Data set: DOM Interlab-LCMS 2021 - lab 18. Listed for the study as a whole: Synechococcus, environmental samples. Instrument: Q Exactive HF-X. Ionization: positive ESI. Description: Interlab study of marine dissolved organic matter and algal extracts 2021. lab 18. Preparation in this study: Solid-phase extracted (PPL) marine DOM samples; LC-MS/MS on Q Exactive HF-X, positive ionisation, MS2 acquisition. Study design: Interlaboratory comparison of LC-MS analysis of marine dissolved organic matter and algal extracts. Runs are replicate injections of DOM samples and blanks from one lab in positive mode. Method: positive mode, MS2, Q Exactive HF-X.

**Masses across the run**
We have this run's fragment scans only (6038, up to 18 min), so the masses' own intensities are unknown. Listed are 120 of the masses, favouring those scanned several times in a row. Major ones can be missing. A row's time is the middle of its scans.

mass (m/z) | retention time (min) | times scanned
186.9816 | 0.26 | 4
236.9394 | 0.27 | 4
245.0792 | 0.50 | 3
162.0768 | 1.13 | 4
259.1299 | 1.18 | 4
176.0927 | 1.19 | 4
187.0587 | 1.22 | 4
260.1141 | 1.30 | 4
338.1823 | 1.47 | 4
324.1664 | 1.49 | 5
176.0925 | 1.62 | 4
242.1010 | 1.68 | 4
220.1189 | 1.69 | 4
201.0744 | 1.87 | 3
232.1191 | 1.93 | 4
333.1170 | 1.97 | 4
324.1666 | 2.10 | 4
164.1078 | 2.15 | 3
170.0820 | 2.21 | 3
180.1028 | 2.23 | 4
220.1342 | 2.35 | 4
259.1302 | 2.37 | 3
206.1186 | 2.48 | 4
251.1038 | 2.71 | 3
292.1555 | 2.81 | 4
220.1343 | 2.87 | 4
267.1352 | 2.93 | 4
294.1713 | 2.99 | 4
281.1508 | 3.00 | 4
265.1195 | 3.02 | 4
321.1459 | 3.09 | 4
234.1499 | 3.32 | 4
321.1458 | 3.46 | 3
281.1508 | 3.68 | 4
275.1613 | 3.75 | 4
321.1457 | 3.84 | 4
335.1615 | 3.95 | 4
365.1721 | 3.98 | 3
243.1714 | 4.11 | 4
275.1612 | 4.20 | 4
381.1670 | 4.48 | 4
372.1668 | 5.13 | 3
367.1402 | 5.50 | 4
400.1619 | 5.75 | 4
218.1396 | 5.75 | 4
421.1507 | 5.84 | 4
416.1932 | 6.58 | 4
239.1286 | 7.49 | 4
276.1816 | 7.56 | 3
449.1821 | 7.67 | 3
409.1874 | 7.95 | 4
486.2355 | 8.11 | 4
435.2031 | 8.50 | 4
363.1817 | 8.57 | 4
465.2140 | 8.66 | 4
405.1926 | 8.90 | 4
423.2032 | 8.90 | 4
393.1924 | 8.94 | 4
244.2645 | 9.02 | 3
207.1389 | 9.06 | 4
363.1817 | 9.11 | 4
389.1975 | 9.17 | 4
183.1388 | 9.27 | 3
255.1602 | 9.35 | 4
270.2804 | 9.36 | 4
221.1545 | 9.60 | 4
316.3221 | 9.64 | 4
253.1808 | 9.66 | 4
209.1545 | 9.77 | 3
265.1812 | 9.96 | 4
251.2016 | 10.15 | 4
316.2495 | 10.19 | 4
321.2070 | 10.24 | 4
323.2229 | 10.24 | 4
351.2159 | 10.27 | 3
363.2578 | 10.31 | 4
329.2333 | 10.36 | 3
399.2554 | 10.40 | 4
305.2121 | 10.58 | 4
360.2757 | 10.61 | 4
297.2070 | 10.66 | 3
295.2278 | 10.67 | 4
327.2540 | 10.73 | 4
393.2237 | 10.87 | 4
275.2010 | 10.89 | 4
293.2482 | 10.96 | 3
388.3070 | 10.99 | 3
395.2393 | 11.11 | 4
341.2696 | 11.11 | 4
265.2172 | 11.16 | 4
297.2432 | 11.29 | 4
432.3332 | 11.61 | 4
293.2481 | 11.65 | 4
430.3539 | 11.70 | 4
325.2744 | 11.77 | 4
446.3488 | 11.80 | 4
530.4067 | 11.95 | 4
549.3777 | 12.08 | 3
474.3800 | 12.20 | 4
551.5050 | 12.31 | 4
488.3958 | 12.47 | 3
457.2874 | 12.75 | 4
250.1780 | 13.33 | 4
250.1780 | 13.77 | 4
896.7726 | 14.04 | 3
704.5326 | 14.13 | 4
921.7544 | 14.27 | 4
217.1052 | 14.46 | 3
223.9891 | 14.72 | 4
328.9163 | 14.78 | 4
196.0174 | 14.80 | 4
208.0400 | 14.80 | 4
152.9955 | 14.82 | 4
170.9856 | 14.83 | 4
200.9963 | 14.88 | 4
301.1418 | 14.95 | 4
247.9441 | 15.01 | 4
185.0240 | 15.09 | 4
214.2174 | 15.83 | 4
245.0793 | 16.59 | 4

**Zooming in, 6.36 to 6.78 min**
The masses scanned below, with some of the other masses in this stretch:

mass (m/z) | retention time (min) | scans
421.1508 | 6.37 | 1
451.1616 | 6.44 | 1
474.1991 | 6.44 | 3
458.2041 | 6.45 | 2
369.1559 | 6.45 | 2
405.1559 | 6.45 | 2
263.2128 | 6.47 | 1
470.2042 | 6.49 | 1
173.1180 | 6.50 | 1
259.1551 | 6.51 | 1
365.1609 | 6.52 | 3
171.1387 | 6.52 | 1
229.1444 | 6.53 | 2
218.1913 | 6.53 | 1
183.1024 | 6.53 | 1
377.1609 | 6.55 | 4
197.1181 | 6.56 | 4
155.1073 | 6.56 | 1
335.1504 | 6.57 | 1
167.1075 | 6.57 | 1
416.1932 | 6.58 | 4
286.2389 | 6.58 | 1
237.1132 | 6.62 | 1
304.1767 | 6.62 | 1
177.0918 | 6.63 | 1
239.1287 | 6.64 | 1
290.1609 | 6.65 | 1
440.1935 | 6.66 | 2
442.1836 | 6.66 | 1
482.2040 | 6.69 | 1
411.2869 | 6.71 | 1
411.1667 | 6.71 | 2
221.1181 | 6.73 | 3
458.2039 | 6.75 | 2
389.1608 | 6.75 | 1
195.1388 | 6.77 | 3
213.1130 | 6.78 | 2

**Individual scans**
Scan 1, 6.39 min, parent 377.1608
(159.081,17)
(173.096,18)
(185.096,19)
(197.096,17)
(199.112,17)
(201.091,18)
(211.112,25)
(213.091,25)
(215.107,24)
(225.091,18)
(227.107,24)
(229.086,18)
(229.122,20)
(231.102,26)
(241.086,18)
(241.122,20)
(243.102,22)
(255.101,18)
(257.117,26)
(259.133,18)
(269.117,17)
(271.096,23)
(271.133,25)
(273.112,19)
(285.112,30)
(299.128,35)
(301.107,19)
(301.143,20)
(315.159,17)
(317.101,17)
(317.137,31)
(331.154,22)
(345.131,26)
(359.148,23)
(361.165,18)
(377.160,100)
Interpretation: Composition C20H25O7+; not identified further.
Peak formulas, by exact mass: 159.081 C11H11O+; 173.096 C12H13O+; 185.096 C13H13O+ loss of C7H12O6; 197.096 C14H13O+ loss of C6H12O6; 199.112 C14H15O+ loss of C6H10O6; 201.091 C13H13O2+ loss of C7H12O5; 211.112 C15H15O+ loss of C5H10O6; 213.091 C14H13O2+ loss of C6H12O5; 215.107 C14H15O2+ loss of C6H10O5; 225.091 C15H13O2+ loss of C5H12O5; 227.107 C15H15O2+ loss of C5H10O5; 229.086 C14H13O3+ loss of C6H12O4; 229.122 C15H17O2+ loss of C5H8O5; 231.102 C14H15O3+ loss of C6H10O4; 241.086 C15H13O3+ loss of C5H12O4; 241.122 C16H17O2+ loss of C4H8O5; 243.102 C15H15O3+ loss of C5H10O4; 255.101 C16H15O3+ loss of C4H10O4; 257.117 C16H17O3+ loss of C4H8O4; 259.133 C16H19O3+ loss of C4H6O4; 269.117 C17H17O3+ loss of C3H8O4; 271.096 C16H15O4+ loss of C4H10O3; 271.133 C17H19O3+ loss of C3H6O4; 273.112 C16H17O4+ loss of C4H8O3; 285.112 C17H17O4+ loss of C3H8O3; 299.128 C18H19O4+ loss of C2H6O3; 301.107 C17H17O5+ loss of C3H8O2; 301.143 C18H21O4+ loss of C2H4O3; 315.159 C19H23O4+ loss of CH2O3; 317.101 C17H17O6+ loss of C3H8O; 317.137 C18H21O5+ loss of C2H4O2; 331.154 C19H23O5+ loss of CH2O2; 359.148 C20H23O6+ loss of H2O; 377.160 precursor

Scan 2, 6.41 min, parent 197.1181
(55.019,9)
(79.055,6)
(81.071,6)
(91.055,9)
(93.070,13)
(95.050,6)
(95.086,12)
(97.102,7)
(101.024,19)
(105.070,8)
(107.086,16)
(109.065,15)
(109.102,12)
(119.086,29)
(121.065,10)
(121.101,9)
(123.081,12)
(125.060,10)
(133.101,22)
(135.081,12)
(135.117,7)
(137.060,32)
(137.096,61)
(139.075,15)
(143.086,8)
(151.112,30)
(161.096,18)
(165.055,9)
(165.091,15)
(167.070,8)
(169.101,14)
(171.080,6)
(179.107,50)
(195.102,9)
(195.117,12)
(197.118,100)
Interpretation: Composition C11H17O3+; not identified further.
Peak formulas, by exact mass: 55.019 C3H3O+ loss of C8H14O2; 79.055 C6H7+ loss of C5H10O3; 81.071 C6H9+ loss of C5H8O3; 91.055 C7H7+ loss of C4H10O3; 93.070 C7H9+ loss of C4H8O3; 95.050 C6H7O+ loss of C5H10O2; 95.086 C7H11+ loss of C4H6O3; 97.102 C7H13+ loss of C4H4O3; 101.024 C4H5O3+ loss of C7H12; 105.070 C8H9+ loss of C3H8O3; 107.086 C8H11+ loss of C3H6O3; 109.065 C7H9O+ loss of C4H8O2; 109.102 C8H13+ loss of C3H4O3; 119.086 C9H11+ loss of C2H6O3; 121.065 C8H9O+ loss of C3H8O2; 121.101 C9H13+ loss of C2H4O3; 123.081 C8H11O+ loss of C3H6O2; 125.060 C7H9O2+ loss of C4H8O; 133.101 C10H13+ loss of CH2O2 + H2O; 135.081 C9H11O+ loss of C2H6O2; 135.117 C10H15+ loss of CH2O3; 137.060 C8H9O2+ loss of C3H8O; 137.096 C9H13O+ loss of C2H4O2; 139.075 C8H11O2+ loss of C3H6O; 143.086 C11H11+ loss of 3 H2O; 151.112 C10H15O+ loss of CH2O2; 161.096 C11H13O+ loss of 2 H2O; 165.091 C10H13O2+ loss of CH4O; 167.070 C9H11O3+ loss of C2H6; 179.107 C11H15O2+ loss of H2O; 197.118 precursor

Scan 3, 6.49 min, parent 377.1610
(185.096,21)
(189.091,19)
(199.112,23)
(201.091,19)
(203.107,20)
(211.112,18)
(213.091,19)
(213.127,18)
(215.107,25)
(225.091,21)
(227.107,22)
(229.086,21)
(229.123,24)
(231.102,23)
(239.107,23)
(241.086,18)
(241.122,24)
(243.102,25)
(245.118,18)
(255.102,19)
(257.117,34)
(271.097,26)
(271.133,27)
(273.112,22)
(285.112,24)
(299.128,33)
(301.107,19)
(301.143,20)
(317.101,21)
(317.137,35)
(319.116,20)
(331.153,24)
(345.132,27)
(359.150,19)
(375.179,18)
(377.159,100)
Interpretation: Composition C20H25O7+; not identified further.
Peak formulas, by exact mass: 185.096 C13H13O+ loss of C7H12O6; 189.091 C12H13O2+ loss of C8H12O5; 199.112 C14H15O+ loss of C6H10O6; 201.091 C13H13O2+ loss of C7H12O5; 203.107 C13H15O2+ loss of C7H10O5; 211.112 C15H15O+ loss of C5H10O6; 213.091 C14H13O2+ loss of C6H12O5; 213.127 C15H17O+ loss of C5H8O6; 215.107 C14H15O2+ loss of C6H10O5; 225.091 C15H13O2+ loss of C5H12O5; 227.107 C15H15O2+ loss of C5H10O5; 229.086 C14H13O3+ loss of C6H12O4; 229.123 C15H17O2+ loss of C5H8O5; 231.102 C14H15O3+ loss of C6H10O4; 239.107 C16H15O2+ loss of C4H10O5; 241.086 C15H13O3+ loss of C5H12O4; 241.122 C16H17O2+ loss of C4H8O5; 243.102 C15H15O3+ loss of C5H10O4; 245.118 C15H17O3+ loss of C5H8O4; 255.102 C16H15O3+ loss of C4H10O4; 257.117 C16H17O3+ loss of C4H8O4; 271.097 C16H15O4+ loss of C4H10O3; 271.133 C17H19O3+ loss of C3H6O4; 273.112 C16H17O4+ loss of C4H8O3; 285.112 C17H17O4+ loss of C3H8O3; 299.128 C18H19O4+ loss of C2H6O3; 301.107 C17H17O5+ loss of C3H8O2; 301.143 C18H21O4+ loss of C2H4O3; 317.101 C17H17O6+ loss of C3H8O; 317.137 C18H21O5+ loss of C2H4O2; 319.116 C17H19O6+ loss of C3H6O; 331.153 C19H23O5+ loss of CH2O2; 345.132 C19H21O6+ loss of CH4O; 359.150 C20H23O6+ loss of H2O; 377.159 precursor

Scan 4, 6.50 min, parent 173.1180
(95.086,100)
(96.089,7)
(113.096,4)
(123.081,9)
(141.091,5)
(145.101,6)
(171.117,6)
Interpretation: C9H17O3+; most likely C9H16O3 as [M+H]+. No structure assigned.
Peak formulas, by exact mass: 95.086 C7H11+ loss of C2H6O3; 113.096 C7H13O+ loss of C2H4O2; 123.081 C8H11O+; 141.091 C8H13O2+ loss of CH4O

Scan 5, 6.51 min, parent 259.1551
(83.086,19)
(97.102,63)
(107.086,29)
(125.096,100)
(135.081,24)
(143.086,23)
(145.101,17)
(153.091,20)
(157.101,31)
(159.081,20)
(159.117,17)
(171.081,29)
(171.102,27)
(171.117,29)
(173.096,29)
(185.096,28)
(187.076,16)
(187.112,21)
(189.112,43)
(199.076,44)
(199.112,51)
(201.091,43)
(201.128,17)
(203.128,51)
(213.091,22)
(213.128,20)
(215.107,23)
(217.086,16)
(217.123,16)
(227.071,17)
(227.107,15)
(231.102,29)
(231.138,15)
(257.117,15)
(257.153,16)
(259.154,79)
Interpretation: Precursor loses C6H10O5 to 97.102. Fragments with one fitting formula: 107.086 C8H11+, 97.102 C7H13+, 83.086 C6H11+.

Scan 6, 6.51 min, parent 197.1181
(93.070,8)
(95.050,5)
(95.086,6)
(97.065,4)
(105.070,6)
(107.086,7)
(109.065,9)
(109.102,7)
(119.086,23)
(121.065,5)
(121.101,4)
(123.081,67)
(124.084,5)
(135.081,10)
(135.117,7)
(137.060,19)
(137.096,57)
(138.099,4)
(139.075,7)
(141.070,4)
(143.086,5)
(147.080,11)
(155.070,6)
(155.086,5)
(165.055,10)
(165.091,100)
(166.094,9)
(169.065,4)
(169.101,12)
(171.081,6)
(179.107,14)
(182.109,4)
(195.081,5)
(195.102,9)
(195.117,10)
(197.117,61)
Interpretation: Composition C11H17O3+; not identified further.
Peak formulas, by exact mass: 93.070 C7H9+ loss of C4H8O3; 95.050 C6H7O+ loss of C5H10O2; 95.086 C7H11+ loss of C4H6O3; 97.065 C6H9O+ loss of C5H8O2; 105.070 C8H9+ loss of C3H8O3; 107.086 C8H11+ loss of C3H6O3; 109.065 C7H9O+ loss of C4H8O2; 109.102 C8H13+ loss of C3H4O3; 119.086 C9H11+ loss of C2H6O3; 121.065 C8H9O+ loss of C3H8O2; 121.101 C9H13+ loss of C2H4O3; 123.081 C8H11O+ loss of C3H6O2; 135.081 C9H11O+ loss of C2H6O2; 135.117 C10H15+ loss of CH2O3; 137.060 C8H9O2+ loss of C3H8O; 137.096 C9H13O+ loss of C2H4O2; 139.075 C8H11O2+ loss of C3H6O; 143.086 C11H11+ loss of 3 H2O; 147.080 C10H11O+; 155.070 C8H11O3+ loss of C3H6; 165.091 C10H13O2+ loss of CH4O; 179.107 C11H15O2+ loss of H2O; 197.117 precursor

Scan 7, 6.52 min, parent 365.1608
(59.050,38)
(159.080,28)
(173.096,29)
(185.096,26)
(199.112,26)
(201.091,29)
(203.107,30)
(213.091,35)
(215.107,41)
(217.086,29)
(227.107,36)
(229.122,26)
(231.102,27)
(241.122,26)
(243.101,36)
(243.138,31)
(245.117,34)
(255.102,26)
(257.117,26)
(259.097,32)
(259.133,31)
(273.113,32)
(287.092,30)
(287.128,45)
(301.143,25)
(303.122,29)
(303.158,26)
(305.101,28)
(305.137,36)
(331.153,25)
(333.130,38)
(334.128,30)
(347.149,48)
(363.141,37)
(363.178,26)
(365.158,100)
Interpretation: Composition C19H25O7+; not identified further.
Peak formulas, by exact mass: 59.050 C3H7O+; 159.080 C11H11O+; 173.096 C12H13O+ loss of C7H12O6; 185.096 C13H13O+ loss of C6H12O6; 199.112 C14H15O+ loss of C5H10O6; 201.091 C13H13O2+ loss of C6H12O5; 203.107 C13H15O2+ loss of C6H10O5; 213.091 C14H13O2+ loss of C5H12O5; 215.107 C14H15O2+ loss of C5H10O5; 217.086 C13H13O3+ loss of C6H12O4; 227.107 C15H15O2+ loss of C4H10O5; 229.122 C15H17O2+ loss of C4H8O5; 231.102 C14H15O3+ loss of C5H10O4; 241.122 C16H17O2+ loss of C3H8O5; 243.101 C15H15O3+ loss of C4H10O4; 243.138 C16H19O2+ loss of C3H6O5; 245.117 C15H17O3+ loss of C4H8O4; 255.102 C16H15O3+; 257.117 C16H17O3+ loss of C3H8O4; 259.097 C15H15O4+ loss of C4H10O3; 259.133 C16H19O3+ loss of C3H6O4; 273.113 C16H17O4+ loss of C3H8O3; 287.092 C16H15O5+; 287.128 C17H19O4+ loss of C2H6O3; 301.143 C18H21O4+ loss of CH2O2 + H2O; 303.122 C17H19O5+ loss of C2H6O2; 305.101 C16H17O6+ loss of C3H8O; 347.149 C19H23O6+ loss of H2O; 365.158 precursor

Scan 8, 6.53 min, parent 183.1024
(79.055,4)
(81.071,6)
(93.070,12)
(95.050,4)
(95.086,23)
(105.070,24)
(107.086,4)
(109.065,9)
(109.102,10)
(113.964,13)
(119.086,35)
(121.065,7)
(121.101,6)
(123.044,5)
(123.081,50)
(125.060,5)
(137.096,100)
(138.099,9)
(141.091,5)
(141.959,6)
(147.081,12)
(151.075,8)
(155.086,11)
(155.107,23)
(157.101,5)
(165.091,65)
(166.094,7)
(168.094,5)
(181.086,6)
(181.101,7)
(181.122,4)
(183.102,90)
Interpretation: Composition C10H15O3+; not identified further.
Peak formulas, by exact mass: 79.055 C6H7+ loss of C4H8O3; 81.071 C6H9+ loss of C4H6O3; 93.070 C7H9+ loss of C3H6O3; 95.050 C6H7O+ loss of C4H8O2; 95.086 C7H11+ loss of C3H4O3; 105.070 C8H9+ loss of C2H6O3; 107.086 C8H11+ loss of C2H4O3; 109.065 C7H9O+ loss of C3H6O2; 109.102 C8H13+ loss of C2H2O3; 119.086 C9H11+ loss of CH2O2 + H2O; 121.065 C8H9O+ loss of C2H6O2; 121.101 C9H13+ loss of CH2O3; 123.044 C7H7O2+ loss of C3H8O; 123.081 C8H11O+ loss of C2H4O2; 125.060 C7H9O2+ loss of C3H6O; 137.096 C9H13O+ loss of CH2O2; 141.091 C8H13O2+ loss of C2H2O; 147.081 C10H11O+ loss of 2 H2O; 151.075 C9H11O2+ loss of CH4O; 155.107 C9H15O2+ loss of CO; 165.091 C10H13O2+ loss of H2O; 183.102 precursor

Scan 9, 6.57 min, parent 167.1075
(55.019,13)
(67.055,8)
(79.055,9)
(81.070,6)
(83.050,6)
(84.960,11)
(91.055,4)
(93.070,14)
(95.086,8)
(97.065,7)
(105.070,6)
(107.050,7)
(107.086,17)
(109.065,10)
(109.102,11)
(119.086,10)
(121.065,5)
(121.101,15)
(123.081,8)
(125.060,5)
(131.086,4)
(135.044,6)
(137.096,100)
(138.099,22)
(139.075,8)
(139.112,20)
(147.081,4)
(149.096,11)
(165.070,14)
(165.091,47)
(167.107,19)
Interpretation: Composition C10H15O2+; not identified further.
Peak formulas, by exact mass: 55.019 C3H3O+ loss of C7H12O; 67.055 C5H7+ loss of C5H8O2; 79.055 C6H7+ loss of C4H8O2; 81.070 C6H9+ loss of C4H6O2; 83.050 C5H7O+ loss of C5H8O; 91.055 C7H7+ loss of C3H8O2; 93.070 C7H9+ loss of C3H6O2; 95.086 C7H11+ loss of C3H4O2; 97.065 C6H9O+ loss of C4H6O; 105.070 C8H9+ loss of C2H6O2; 107.050 C7H7O+ loss of C3H8O; 107.086 C8H11+ loss of C2H4O2; 109.065 C7H9O+ loss of C3H6O; 109.102 C8H13+ loss of C2H2O2; 119.086 C9H11+ loss of CH4O2; 121.065 C8H9O+ loss of C2H6O; 121.101 C9H13+ loss of CH2O2; 123.081 C8H11O+ loss of C2H4O; 125.060 C7H9O2+ loss of C3H6; 131.086 C10H11+ loss of 2 H2O; 137.096 C9H13O+ loss of CH2O; 139.075 C8H11O2+ loss of C2H4; 139.112 C9H15O+ loss of CO; 149.096 C10H13O+ loss of H2O; 167.107 precursor

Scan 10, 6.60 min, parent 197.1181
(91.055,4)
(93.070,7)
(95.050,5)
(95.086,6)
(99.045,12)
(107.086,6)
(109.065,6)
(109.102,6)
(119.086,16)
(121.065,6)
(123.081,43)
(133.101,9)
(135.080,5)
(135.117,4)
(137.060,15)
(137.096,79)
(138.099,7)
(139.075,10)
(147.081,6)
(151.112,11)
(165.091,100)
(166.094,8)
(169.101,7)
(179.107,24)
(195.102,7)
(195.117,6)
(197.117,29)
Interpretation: Composition C11H17O3+; not identified further.
Peak formulas, by exact mass: 91.055 C7H7+ loss of C4H10O3; 93.070 C7H9+ loss of C4H8O3; 95.050 C6H7O+ loss of C5H10O2; 95.086 C7H11+ loss of C4H6O3; 99.045 C5H7O2+ loss of C6H10O; 107.086 C8H11+ loss of C3H6O3; 109.065 C7H9O+ loss of C4H8O2; 109.102 C8H13+ loss of C3H4O3; 119.086 C9H11+ loss of C2H6O3; 121.065 C8H9O+ loss of C3H8O2; 123.081 C8H11O+ loss of C3H6O2; 133.101 C10H13+ loss of CH2O2 + H2O; 135.080 C9H11O+ loss of C2H6O2; 135.117 C10H15+ loss of CH2O3; 137.060 C8H9O2+ loss of C3H8O; 137.096 C9H13O+ loss of C2H4O2; 139.075 C8H11O2+ loss of C3H6O; 147.081 C10H11O+; 151.112 C10H15O+ loss of CH2O2; 165.091 C10H13O2+ loss of CH4O; 179.107 C11H15O2+ loss of H2O; 197.117 precursor

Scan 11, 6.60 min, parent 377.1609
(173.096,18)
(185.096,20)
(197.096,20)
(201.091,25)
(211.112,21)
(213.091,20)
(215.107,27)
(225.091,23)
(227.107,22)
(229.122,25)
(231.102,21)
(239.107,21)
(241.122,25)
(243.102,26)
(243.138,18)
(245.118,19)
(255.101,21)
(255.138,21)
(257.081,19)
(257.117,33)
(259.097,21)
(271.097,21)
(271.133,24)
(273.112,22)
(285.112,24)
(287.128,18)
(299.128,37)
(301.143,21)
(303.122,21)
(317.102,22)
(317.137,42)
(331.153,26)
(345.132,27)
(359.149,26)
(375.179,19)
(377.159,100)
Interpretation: Composition C20H25O7+; not identified further.
Peak formulas, by exact mass: 173.096 C12H13O+; 185.096 C13H13O+ loss of C7H12O6; 197.096 C14H13O+ loss of C6H12O6; 201.091 C13H13O2+ loss of C7H12O5; 211.112 C15H15O+ loss of C5H10O6; 213.091 C14H13O2+ loss of C6H12O5; 215.107 C14H15O2+ loss of C6H10O5; 225.091 C15H13O2+ loss of C5H12O5; 227.107 C15H15O2+ loss of C5H10O5; 229.122 C15H17O2+ loss of C5H8O5; 231.102 C14H15O3+ loss of C6H10O4; 239.107 C16H15O2+ loss of C4H10O5; 241.122 C16H17O2+ loss of C4H8O5; 243.102 C15H15O3+ loss of C5H10O4; 243.138 C16H19O2+ loss of C4H6O5; 245.118 C15H17O3+ loss of C5H8O4; 255.101 C16H15O3+ loss of C4H10O4; 255.138 C17H19O2+ loss of C3H6O5; 257.081 C15H13O4+ loss of C5H12O3; 257.117 C16H17O3+ loss of C4H8O4; 259.097 C15H15O4+ loss of C5H10O3; 271.097 C16H15O4+ loss of C4H10O3; 271.133 C17H19O3+ loss of C3H6O4; 273.112 C16H17O4+ loss of C4H8O3; 285.112 C17H17O4+ loss of C3H8O3; 287.128 C17H19O4+ loss of C3H6O3; 299.128 C18H19O4+ loss of C2H6O3; 301.143 C18H21O4+ loss of C2H4O3; 303.122 C17H19O5+ loss of C3H6O2; 317.102 C17H17O6+ loss of C3H8O; 317.137 C18H21O5+ loss of C2H4O2; 331.153 C19H23O5+ loss of CH2O2; 359.149 C20H23O6+ loss of H2O; 377.159 precursor

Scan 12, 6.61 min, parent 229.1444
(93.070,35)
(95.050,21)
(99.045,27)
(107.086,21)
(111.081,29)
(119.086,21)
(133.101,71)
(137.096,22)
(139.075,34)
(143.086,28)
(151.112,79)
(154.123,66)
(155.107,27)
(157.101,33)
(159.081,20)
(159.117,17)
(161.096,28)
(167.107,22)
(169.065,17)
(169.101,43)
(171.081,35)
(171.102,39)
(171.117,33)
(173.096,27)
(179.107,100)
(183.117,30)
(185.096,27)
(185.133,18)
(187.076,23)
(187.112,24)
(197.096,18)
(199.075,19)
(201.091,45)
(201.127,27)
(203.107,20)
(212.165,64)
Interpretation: C12H21O4+; most likely C12H20O4 as [M+H]+. No structure assigned.
Peak formulas, by exact mass: 93.070 C7H9+ loss of C5H12O4; 95.050 C6H7O+ loss of C6H14O3; 99.045 C5H7O2+ loss of C7H14O2; 107.086 C8H11+ loss of C4H10O4; 111.081 C7H11O+ loss of C5H10O3; 119.086 C9H11+; 133.101 C10H13+; 137.096 C9H13O+ loss of C3H8O3; 139.075 C8H11O2+ loss of C4H10O2; 143.086 C11H11+; 151.112 C10H15O+ loss of C2H6O3; 155.107 C9H15O2+ loss of C3H6O2; 157.101 C12H13+; 159.081 C11H11O+; 161.096 C11H13O+; 167.107 C10H15O2+ loss of C2H6O2; 171.102 C9H15O3+ loss of C3H6O; 179.107 C11H15O2+

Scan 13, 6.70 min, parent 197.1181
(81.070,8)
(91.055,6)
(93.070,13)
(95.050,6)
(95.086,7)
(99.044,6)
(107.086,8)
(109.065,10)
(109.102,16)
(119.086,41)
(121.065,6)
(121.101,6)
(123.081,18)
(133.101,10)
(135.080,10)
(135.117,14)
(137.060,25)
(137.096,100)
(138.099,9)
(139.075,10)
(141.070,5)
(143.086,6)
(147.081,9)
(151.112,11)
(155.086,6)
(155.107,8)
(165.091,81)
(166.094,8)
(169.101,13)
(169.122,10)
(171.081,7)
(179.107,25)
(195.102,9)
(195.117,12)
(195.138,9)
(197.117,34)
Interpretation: Composition C11H17O3+; not identified further.
Peak formulas, by exact mass: 81.070 C6H9+ loss of C5H8O3; 91.055 C7H7+ loss of C4H10O3; 93.070 C7H9+ loss of C4H8O3; 95.050 C6H7O+ loss of C5H10O2; 95.086 C7H11+ loss of C4H6O3; 99.044 C5H7O2+ loss of C6H10O; 107.086 C8H11+ loss of C3H6O3; 109.065 C7H9O+ loss of C4H8O2; 109.102 C8H13+ loss of C3H4O3; 119.086 C9H11+ loss of C2H6O3; 121.065 C8H9O+ loss of C3H8O2; 121.101 C9H13+ loss of C2H4O3; 123.081 C8H11O+ loss of C3H6O2; 133.101 C10H13+ loss of CH2O2 + H2O; 135.080 C9H11O+ loss of C2H6O2; 135.117 C10H15+ loss of CH2O3; 137.060 C8H9O2+ loss of C3H8O; 137.096 C9H13O+ loss of C2H4O2; 139.075 C8H11O2+ loss of C3H6O; 143.086 C11H11+ loss of 3 H2O; 147.081 C10H11O+; 151.112 C10H15O+ loss of CH2O2; 155.107 C9H15O2+ loss of C2H2O; 165.091 C10H13O2+ loss of CH4O; 169.122 C10H17O2+ loss of CO; 179.107 C11H15O2+ loss of H2O; 197.117 precursor

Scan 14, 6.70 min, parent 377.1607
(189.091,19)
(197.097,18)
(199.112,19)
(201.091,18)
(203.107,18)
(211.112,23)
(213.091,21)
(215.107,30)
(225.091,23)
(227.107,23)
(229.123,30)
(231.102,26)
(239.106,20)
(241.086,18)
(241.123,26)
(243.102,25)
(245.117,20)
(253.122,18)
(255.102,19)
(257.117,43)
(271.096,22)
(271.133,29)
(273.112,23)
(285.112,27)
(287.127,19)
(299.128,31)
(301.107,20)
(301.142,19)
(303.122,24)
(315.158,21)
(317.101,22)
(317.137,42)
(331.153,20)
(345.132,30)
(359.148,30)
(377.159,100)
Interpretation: Composition C20H25O7+; not identified further.
Peak formulas, by exact mass: 189.091 C12H13O2+ loss of C8H12O5; 197.097 C14H13O+ loss of C6H12O6; 199.112 C14H15O+ loss of C6H10O6; 201.091 C13H13O2+ loss of C7H12O5; 203.107 C13H15O2+ loss of C7H10O5; 211.112 C15H15O+ loss of C5H10O6; 213.091 C14H13O2+ loss of C6H12O5; 215.107 C14H15O2+ loss of C6H10O5; 225.091 C15H13O2+ loss of C5H12O5; 227.107 C15H15O2+ loss of C5H10O5; 229.123 C15H17O2+ loss of C5H8O5; 231.102 C14H15O3+ loss of C6H10O4; 239.106 C16H15O2+ loss of C4H10O5; 241.086 C15H13O3+ loss of C5H12O4; 241.123 C16H17O2+ loss of C4H8O5; 243.102 C15H15O3+ loss of C5H10O4; 245.117 C15H17O3+ loss of C5H8O4; 253.122 C17H17O2+ loss of C3H8O5; 255.102 C16H15O3+ loss of C4H10O4; 257.117 C16H17O3+ loss of C4H8O4; 271.096 C16H15O4+ loss of C4H10O3; 271.133 C17H19O3+ loss of C3H6O4; 273.112 C16H17O4+ loss of C4H8O3; 285.112 C17H17O4+ loss of C3H8O3; 287.127 C17H19O4+ loss of C3H6O3; 299.128 C18H19O4+ loss of C2H6O3; 301.107 C17H17O5+ loss of C3H8O2; 303.122 C17H19O5+ loss of C3H6O2; 315.158 C19H23O4+ loss of CH2O3; 317.101 C17H17O6+ loss of C3H8O; 331.153 C19H23O5+ loss of CH2O2; 345.132 C19H21O6+ loss of CH4O; 359.148 C20H23O6+ loss of H2O; 377.159 precursor

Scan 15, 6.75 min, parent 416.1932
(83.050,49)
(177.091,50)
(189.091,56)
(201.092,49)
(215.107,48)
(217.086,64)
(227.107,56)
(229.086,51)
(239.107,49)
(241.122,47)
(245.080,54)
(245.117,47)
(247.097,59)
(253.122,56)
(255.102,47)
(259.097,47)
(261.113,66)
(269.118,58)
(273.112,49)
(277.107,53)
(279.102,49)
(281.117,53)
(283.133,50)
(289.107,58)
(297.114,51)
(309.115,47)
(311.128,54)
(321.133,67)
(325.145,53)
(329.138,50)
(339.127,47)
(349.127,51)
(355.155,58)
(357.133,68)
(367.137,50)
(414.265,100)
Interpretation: Best ion formula, uncertain: C19H30NO9+. Another ion of the same compound would help confirm this.
Peak formulas, by exact mass: 83.050 C5H7O+; 177.091 C11H13O2+; 189.091 C12H13O2+; 201.092 C13H13O2+; 215.107 C14H15O2+; 217.086 C13H13O3+; 227.107 C15H15O2+; 239.107 C16H15O2+; 241.122 C16H17O2+; 253.122 C17H17O2+; 255.102 C16H15O3+; 269.118 C17H17O3+; 273.112 C16H17O4+; 281.117 C18H17O3+; 283.133 C18H19O3+; 289.107 C16H17O5+; 297.114 C18H17O4+; 321.133 C17H21O6+; 349.127 C18H21O7+

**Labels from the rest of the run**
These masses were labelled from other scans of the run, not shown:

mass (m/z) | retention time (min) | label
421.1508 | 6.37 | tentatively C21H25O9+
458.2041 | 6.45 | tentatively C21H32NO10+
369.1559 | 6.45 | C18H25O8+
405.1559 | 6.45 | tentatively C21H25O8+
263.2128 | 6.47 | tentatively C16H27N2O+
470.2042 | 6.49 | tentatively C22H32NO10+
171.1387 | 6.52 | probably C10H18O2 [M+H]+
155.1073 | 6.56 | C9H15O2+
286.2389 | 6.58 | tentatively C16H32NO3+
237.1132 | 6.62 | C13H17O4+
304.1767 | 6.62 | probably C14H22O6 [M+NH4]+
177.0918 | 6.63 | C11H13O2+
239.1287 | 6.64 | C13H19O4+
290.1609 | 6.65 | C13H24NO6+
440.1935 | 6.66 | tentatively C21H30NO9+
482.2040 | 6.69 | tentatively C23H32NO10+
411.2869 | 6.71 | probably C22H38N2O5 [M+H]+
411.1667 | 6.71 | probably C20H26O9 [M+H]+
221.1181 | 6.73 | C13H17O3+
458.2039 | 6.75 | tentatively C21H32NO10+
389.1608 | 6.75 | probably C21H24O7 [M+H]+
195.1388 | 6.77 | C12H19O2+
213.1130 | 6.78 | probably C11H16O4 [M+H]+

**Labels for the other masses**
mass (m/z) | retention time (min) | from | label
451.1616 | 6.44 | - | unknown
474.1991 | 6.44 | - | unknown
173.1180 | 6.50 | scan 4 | probably C9H16O3 [M+H]+
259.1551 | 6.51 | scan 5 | unknown
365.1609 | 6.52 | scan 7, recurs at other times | C19H25O7+ (perhaps background, or a peak's tail)
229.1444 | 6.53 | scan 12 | probably C12H20O4 [M+H]+
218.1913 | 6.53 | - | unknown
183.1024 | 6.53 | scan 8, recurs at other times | C10H15O3+ (perhaps background, or a peak's tail)
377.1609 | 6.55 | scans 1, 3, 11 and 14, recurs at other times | C20H25O7+ (perhaps background, or a peak's tail)
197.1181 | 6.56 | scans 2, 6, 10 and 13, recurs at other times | C11H17O3+ (perhaps background, or a peak's tail)
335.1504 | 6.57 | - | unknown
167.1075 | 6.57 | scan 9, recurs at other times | C10H15O2+ (perhaps background, or a peak's tail)
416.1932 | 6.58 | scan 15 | tentatively C19H30NO9+
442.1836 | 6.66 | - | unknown